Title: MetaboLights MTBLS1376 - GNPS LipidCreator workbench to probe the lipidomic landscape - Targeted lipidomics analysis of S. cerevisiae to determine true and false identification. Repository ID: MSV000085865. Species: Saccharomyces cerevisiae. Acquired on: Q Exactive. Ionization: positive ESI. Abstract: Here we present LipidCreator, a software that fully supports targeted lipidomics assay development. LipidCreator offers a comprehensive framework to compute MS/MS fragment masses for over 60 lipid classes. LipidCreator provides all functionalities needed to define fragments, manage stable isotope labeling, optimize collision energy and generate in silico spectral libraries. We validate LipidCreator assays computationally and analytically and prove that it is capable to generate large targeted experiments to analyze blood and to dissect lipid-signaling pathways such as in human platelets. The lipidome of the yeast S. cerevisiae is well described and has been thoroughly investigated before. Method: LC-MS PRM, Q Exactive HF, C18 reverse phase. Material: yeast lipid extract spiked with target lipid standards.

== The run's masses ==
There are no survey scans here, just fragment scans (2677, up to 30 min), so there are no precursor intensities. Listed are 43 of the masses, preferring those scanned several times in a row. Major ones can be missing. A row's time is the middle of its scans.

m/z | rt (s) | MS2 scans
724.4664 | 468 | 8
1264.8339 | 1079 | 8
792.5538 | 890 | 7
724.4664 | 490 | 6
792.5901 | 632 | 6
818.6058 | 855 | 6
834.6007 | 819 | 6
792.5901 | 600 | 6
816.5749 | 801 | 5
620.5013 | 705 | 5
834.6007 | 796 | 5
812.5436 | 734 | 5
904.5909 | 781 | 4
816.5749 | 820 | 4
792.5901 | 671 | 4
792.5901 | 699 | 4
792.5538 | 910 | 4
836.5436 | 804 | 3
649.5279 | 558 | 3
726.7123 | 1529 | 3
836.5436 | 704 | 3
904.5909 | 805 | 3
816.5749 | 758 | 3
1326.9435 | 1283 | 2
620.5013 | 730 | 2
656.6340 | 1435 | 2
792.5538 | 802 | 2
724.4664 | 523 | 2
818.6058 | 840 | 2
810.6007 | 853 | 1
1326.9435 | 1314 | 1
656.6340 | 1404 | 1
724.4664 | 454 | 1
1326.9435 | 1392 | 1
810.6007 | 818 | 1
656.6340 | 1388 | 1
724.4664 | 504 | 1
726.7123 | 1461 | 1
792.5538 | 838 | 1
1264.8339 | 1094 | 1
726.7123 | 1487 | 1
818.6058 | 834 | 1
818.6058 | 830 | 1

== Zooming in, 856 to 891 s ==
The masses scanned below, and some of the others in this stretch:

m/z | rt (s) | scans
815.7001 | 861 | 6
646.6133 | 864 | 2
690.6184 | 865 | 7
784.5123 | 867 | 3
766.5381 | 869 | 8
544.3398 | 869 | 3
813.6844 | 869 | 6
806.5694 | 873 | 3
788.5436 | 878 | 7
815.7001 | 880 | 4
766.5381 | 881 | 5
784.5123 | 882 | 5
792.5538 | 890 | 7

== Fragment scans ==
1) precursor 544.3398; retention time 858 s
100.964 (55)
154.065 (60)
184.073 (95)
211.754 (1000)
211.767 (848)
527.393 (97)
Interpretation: Tentative composition C28H51NO7P+. A better scan would help confirm this. Much of the strong signal is not assigned to this ion.

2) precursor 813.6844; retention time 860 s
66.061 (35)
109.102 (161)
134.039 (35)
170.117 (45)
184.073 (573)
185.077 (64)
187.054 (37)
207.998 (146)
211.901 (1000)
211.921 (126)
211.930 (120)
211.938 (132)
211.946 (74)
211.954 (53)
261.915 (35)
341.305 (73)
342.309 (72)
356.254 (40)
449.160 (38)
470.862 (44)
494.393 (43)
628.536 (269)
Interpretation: Lipid: SM 42:2;O2 (C47H93N2O6P, [M+H]+).
Fragment ions:
  109.102 = C8H13+
  170.117 = C9H16NO2+
  184.073 = C5H15NO4P+
  341.305 = C21H41O3+

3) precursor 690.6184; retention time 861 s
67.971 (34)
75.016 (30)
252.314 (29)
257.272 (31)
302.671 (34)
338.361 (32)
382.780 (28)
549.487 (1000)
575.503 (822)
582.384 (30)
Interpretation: Reads as inorganic or metal-containing ion. A better scan would help confirm this. Estimated probability 0.78.

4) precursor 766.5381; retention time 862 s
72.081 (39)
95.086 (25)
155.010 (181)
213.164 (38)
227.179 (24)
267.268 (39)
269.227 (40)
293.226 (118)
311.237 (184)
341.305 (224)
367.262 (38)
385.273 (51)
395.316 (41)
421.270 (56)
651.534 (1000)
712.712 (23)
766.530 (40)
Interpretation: Tentative composition C43H77NO8P+. Estimated probability 0.89. Likely class: Glycerophospholipids.
Fragment ions:
  155.010 = C3H8O5P+
  293.226 = C22H29+
  311.237 = C22H31O+
  341.305 = C21H41O3+
  385.273 = C25H37O3+
  395.316 = C24H43O4+
  421.270 = C21H42O6P+
  651.534 = C39H74NO4P+•
  766.530 = C43H77NO8P+ precursor

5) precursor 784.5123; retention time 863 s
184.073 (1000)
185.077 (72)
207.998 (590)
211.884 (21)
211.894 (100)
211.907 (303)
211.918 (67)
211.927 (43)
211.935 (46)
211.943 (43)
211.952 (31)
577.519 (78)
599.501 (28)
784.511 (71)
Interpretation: Tentatively the lipid PS 36:4 (C42H74NO10P, [M+H]+). Estimated probability 0.56.
Fragment ions:
  184.073 = C5H15NO4P+
  577.519 = C37H69O4+
  784.511 = C42H75NO10P+ precursor

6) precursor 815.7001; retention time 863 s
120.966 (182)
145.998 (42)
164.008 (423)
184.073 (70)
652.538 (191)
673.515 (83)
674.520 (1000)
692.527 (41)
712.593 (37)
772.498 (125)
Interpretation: Tentative composition C47H96N2O6P+. Much of the strong signal is not assigned to this ion.

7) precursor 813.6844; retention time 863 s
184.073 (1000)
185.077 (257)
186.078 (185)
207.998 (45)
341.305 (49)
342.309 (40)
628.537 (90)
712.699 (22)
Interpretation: SM 42:2;O2, C47H93N2O6P, [M+H]+; sphingomyelin by its class-specific fragments.
Fragment ions:
  184.073 = C5H15NO4P+
  341.305 = C21H41O3+

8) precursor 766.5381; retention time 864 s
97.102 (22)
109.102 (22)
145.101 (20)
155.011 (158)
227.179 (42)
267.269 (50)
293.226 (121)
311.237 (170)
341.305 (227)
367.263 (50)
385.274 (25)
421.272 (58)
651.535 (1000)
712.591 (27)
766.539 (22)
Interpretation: Tentative composition C43H77NO8P+. Estimated probability 0.89. Likely class: Glycerophospholipids.
Fragment ions:
  155.011 = C3H8O5P+
  227.179 = C17H23+
  267.269 = C18H35O+
  311.237 = C22H31O+
  341.305 = C21H41O3+
  367.263 = C25H35O2+
  421.272 = C21H42O6P+
  651.535 = C39H74NO4P+•
  766.539 = C43H77NO8P+ precursor

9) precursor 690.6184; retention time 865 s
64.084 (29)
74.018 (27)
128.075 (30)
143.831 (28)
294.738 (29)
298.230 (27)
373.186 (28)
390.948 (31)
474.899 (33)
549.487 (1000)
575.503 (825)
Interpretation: Reads as inorganic or metal-containing ion. A better scan would help confirm this. Estimated probability 0.78.

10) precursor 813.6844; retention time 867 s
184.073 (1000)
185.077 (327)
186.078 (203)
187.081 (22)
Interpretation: sphingomyelin; SM 42:2;O2; C47H93N2O6P; [M+H]+.
Fragment ions:
  184.073 = C5H15NO4P+

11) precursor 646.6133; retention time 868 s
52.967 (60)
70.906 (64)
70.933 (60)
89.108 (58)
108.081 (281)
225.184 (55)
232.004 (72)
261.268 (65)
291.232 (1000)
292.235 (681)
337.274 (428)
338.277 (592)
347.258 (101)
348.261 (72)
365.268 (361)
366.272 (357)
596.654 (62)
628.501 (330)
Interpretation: Reads as inorganic or metal-containing ion. A better scan would help confirm this. Estimated probability 0.78.

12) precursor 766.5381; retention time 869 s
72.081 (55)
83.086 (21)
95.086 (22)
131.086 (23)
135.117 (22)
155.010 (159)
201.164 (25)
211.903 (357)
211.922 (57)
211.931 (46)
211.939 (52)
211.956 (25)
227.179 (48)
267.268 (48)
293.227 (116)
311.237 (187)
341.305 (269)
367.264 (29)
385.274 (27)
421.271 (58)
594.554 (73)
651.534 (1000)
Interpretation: The ion is C43H77NO8P+. Estimated probability 0.97. Likely class: Glycerophospholipids.
Fragment ions:
  155.010 = C3H8O5P+
  227.179 = C17H23+
  267.268 = C18H35O+
  293.227 = C22H29+
  311.237 = C22H31O+
  341.305 = C21H41O3+
  421.271 = C21H42O6P+
  651.534 = C39H74NO4P+•

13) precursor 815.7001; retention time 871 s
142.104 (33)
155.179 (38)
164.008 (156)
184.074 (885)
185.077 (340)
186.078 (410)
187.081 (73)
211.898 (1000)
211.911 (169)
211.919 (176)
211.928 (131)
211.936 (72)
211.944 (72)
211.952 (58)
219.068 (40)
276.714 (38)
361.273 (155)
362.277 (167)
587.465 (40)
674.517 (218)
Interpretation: Level 3: SM 42:1;O2 | C47H95N2O6P | [M+H]+.
Fragment ions:
  184.074 = C5H15NO4P+
  186.078 = C11H10N2O+•
  361.273 = C23H37O3+

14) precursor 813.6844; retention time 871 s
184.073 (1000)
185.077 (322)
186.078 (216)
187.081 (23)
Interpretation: Level 3: SM 42:2;O2 | C47H93N2O6P | [M+H]+.
Fragment ions:
  184.073 = C5H15NO4P+

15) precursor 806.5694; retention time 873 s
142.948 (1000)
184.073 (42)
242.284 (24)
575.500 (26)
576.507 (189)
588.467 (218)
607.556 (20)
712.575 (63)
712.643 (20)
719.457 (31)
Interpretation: The ion is C46H81NO8P+. Much of the strong signal is not assigned to this ion.

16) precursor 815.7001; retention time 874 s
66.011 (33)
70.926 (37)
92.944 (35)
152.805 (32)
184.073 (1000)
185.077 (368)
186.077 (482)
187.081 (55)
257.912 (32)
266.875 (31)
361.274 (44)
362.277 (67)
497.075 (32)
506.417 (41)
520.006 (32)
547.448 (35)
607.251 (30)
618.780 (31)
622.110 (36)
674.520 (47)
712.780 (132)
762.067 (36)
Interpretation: sphingomyelin; SM 42:1;O2; C47H95N2O6P; [M+H]+.
Fragment ions:
  184.073 = C5H15NO4P+
  361.274 = C23H37O3+

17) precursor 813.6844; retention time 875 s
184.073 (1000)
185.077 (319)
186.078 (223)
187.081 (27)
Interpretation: SM 42:2;O2, C47H93N2O6P, [M+H]+; sphingomyelin by its class-specific fragments.
Fragment ions:
  184.073 = C5H15NO4P+

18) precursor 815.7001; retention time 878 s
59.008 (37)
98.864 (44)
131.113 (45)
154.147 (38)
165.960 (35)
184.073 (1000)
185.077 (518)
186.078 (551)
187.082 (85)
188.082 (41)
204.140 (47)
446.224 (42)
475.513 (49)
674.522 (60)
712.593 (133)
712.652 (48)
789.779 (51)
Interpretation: [M+H]+ of SM 42:1;O2, C47H95N2O6P (rule-based lipid annotation).
Fragment ions:
  184.073 = C5H15NO4P+

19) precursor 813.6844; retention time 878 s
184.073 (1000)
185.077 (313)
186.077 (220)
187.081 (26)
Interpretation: sphingomyelin; SM 42:2;O2; C47H93N2O6P; [M+H]+.
Fragment ions:
  184.073 = C5H15NO4P+

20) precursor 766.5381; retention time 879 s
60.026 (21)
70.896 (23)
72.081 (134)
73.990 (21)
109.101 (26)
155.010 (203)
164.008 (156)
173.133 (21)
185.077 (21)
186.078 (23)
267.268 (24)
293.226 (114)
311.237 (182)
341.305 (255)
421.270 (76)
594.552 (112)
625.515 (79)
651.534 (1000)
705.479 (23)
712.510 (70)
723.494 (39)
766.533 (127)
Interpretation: The ion is C43H77NO8P+. Estimated probability 0.97. Likely class: Glycerophospholipids.
Fragment ions:
  155.010 = C3H8O5P+
  293.226 = C22H29+
  311.237 = C22H31O+
  341.305 = C21H41O3+
  651.534 = C39H74NO4P+•
  766.533 = C43H77NO8P+ precursor

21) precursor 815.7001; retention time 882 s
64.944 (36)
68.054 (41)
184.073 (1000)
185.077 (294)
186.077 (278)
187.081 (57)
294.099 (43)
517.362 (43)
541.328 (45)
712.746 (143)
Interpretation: sphingomyelin; SM 42:1;O2; C47H95N2O6P; [M+H]+.
Fragment ions:
  184.073 = C5H15NO4P+

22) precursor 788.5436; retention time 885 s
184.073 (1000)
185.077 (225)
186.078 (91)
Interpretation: Likely the lipid PS 36:2 (C42H78NO10P, [M+H]+). Estimated probability 0.84.
Fragment ions:
  184.073 = C5H15NO4P+

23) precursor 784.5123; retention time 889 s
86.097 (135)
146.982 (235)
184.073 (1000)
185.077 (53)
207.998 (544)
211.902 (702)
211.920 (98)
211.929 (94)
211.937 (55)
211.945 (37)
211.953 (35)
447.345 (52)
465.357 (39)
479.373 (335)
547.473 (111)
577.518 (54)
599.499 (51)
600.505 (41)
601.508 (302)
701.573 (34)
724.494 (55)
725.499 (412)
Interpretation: Tentatively the lipid PS 36:4 (C42H74NO10P, [M+H]+). Estimated probability 0.61.
Fragment ions:
  86.097 = C5H12N+
  184.073 = C5H15NO4P+
  479.373 = C29H51O5+
  547.473 = C35H63O4+
  577.518 = C37H69O4+
  601.508 = C38H67NO4+•
  724.494 = C40H71NO8P+ loss of C2H4O2
  725.499 = C40H72NO8P+•

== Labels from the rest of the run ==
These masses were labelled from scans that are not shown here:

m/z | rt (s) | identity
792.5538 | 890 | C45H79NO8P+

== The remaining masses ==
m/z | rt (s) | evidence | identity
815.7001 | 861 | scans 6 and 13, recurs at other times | SM 42:1;O2, C47H95N2O6P [M+H]+ (perhaps background, or a peak's tail)
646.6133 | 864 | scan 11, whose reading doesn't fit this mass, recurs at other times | unknown (perhaps background, or a peak's tail)
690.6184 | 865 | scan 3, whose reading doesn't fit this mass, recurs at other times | unknown (perhaps background, or a peak's tail)
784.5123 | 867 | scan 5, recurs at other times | tentatively PS 36:4, C42H74NO10P [M+H]+ (perhaps background, or a peak's tail)
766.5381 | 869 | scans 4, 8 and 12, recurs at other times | tentatively C43H77NO8P+ (perhaps background, or a peak's tail)
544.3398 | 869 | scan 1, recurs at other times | tentatively C28H51NO7P+ (the spectrum may be mixed) (perhaps background, or a peak's tail)
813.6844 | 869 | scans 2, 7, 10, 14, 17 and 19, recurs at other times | SM 42:2;O2, C47H93N2O6P [M+H]+ (perhaps background, or a peak's tail)
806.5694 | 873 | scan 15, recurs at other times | probably C46H81NO8P+ (the spectrum may be mixed) (perhaps background, or a peak's tail)
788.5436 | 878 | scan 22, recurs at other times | likely PS 36:2, C42H78NO10P [M+H]+ (perhaps background, or a peak's tail)
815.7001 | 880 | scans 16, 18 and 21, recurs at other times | SM 42:1;O2, C47H95N2O6P [M+H]+ (perhaps background, or a peak's tail)
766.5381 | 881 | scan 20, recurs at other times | C43H77NO8P+ (perhaps background, or a peak's tail)
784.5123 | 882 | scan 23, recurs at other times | tentatively PS 36:4, C42H74NO10P [M+H]+ (perhaps background, or a peak's tail)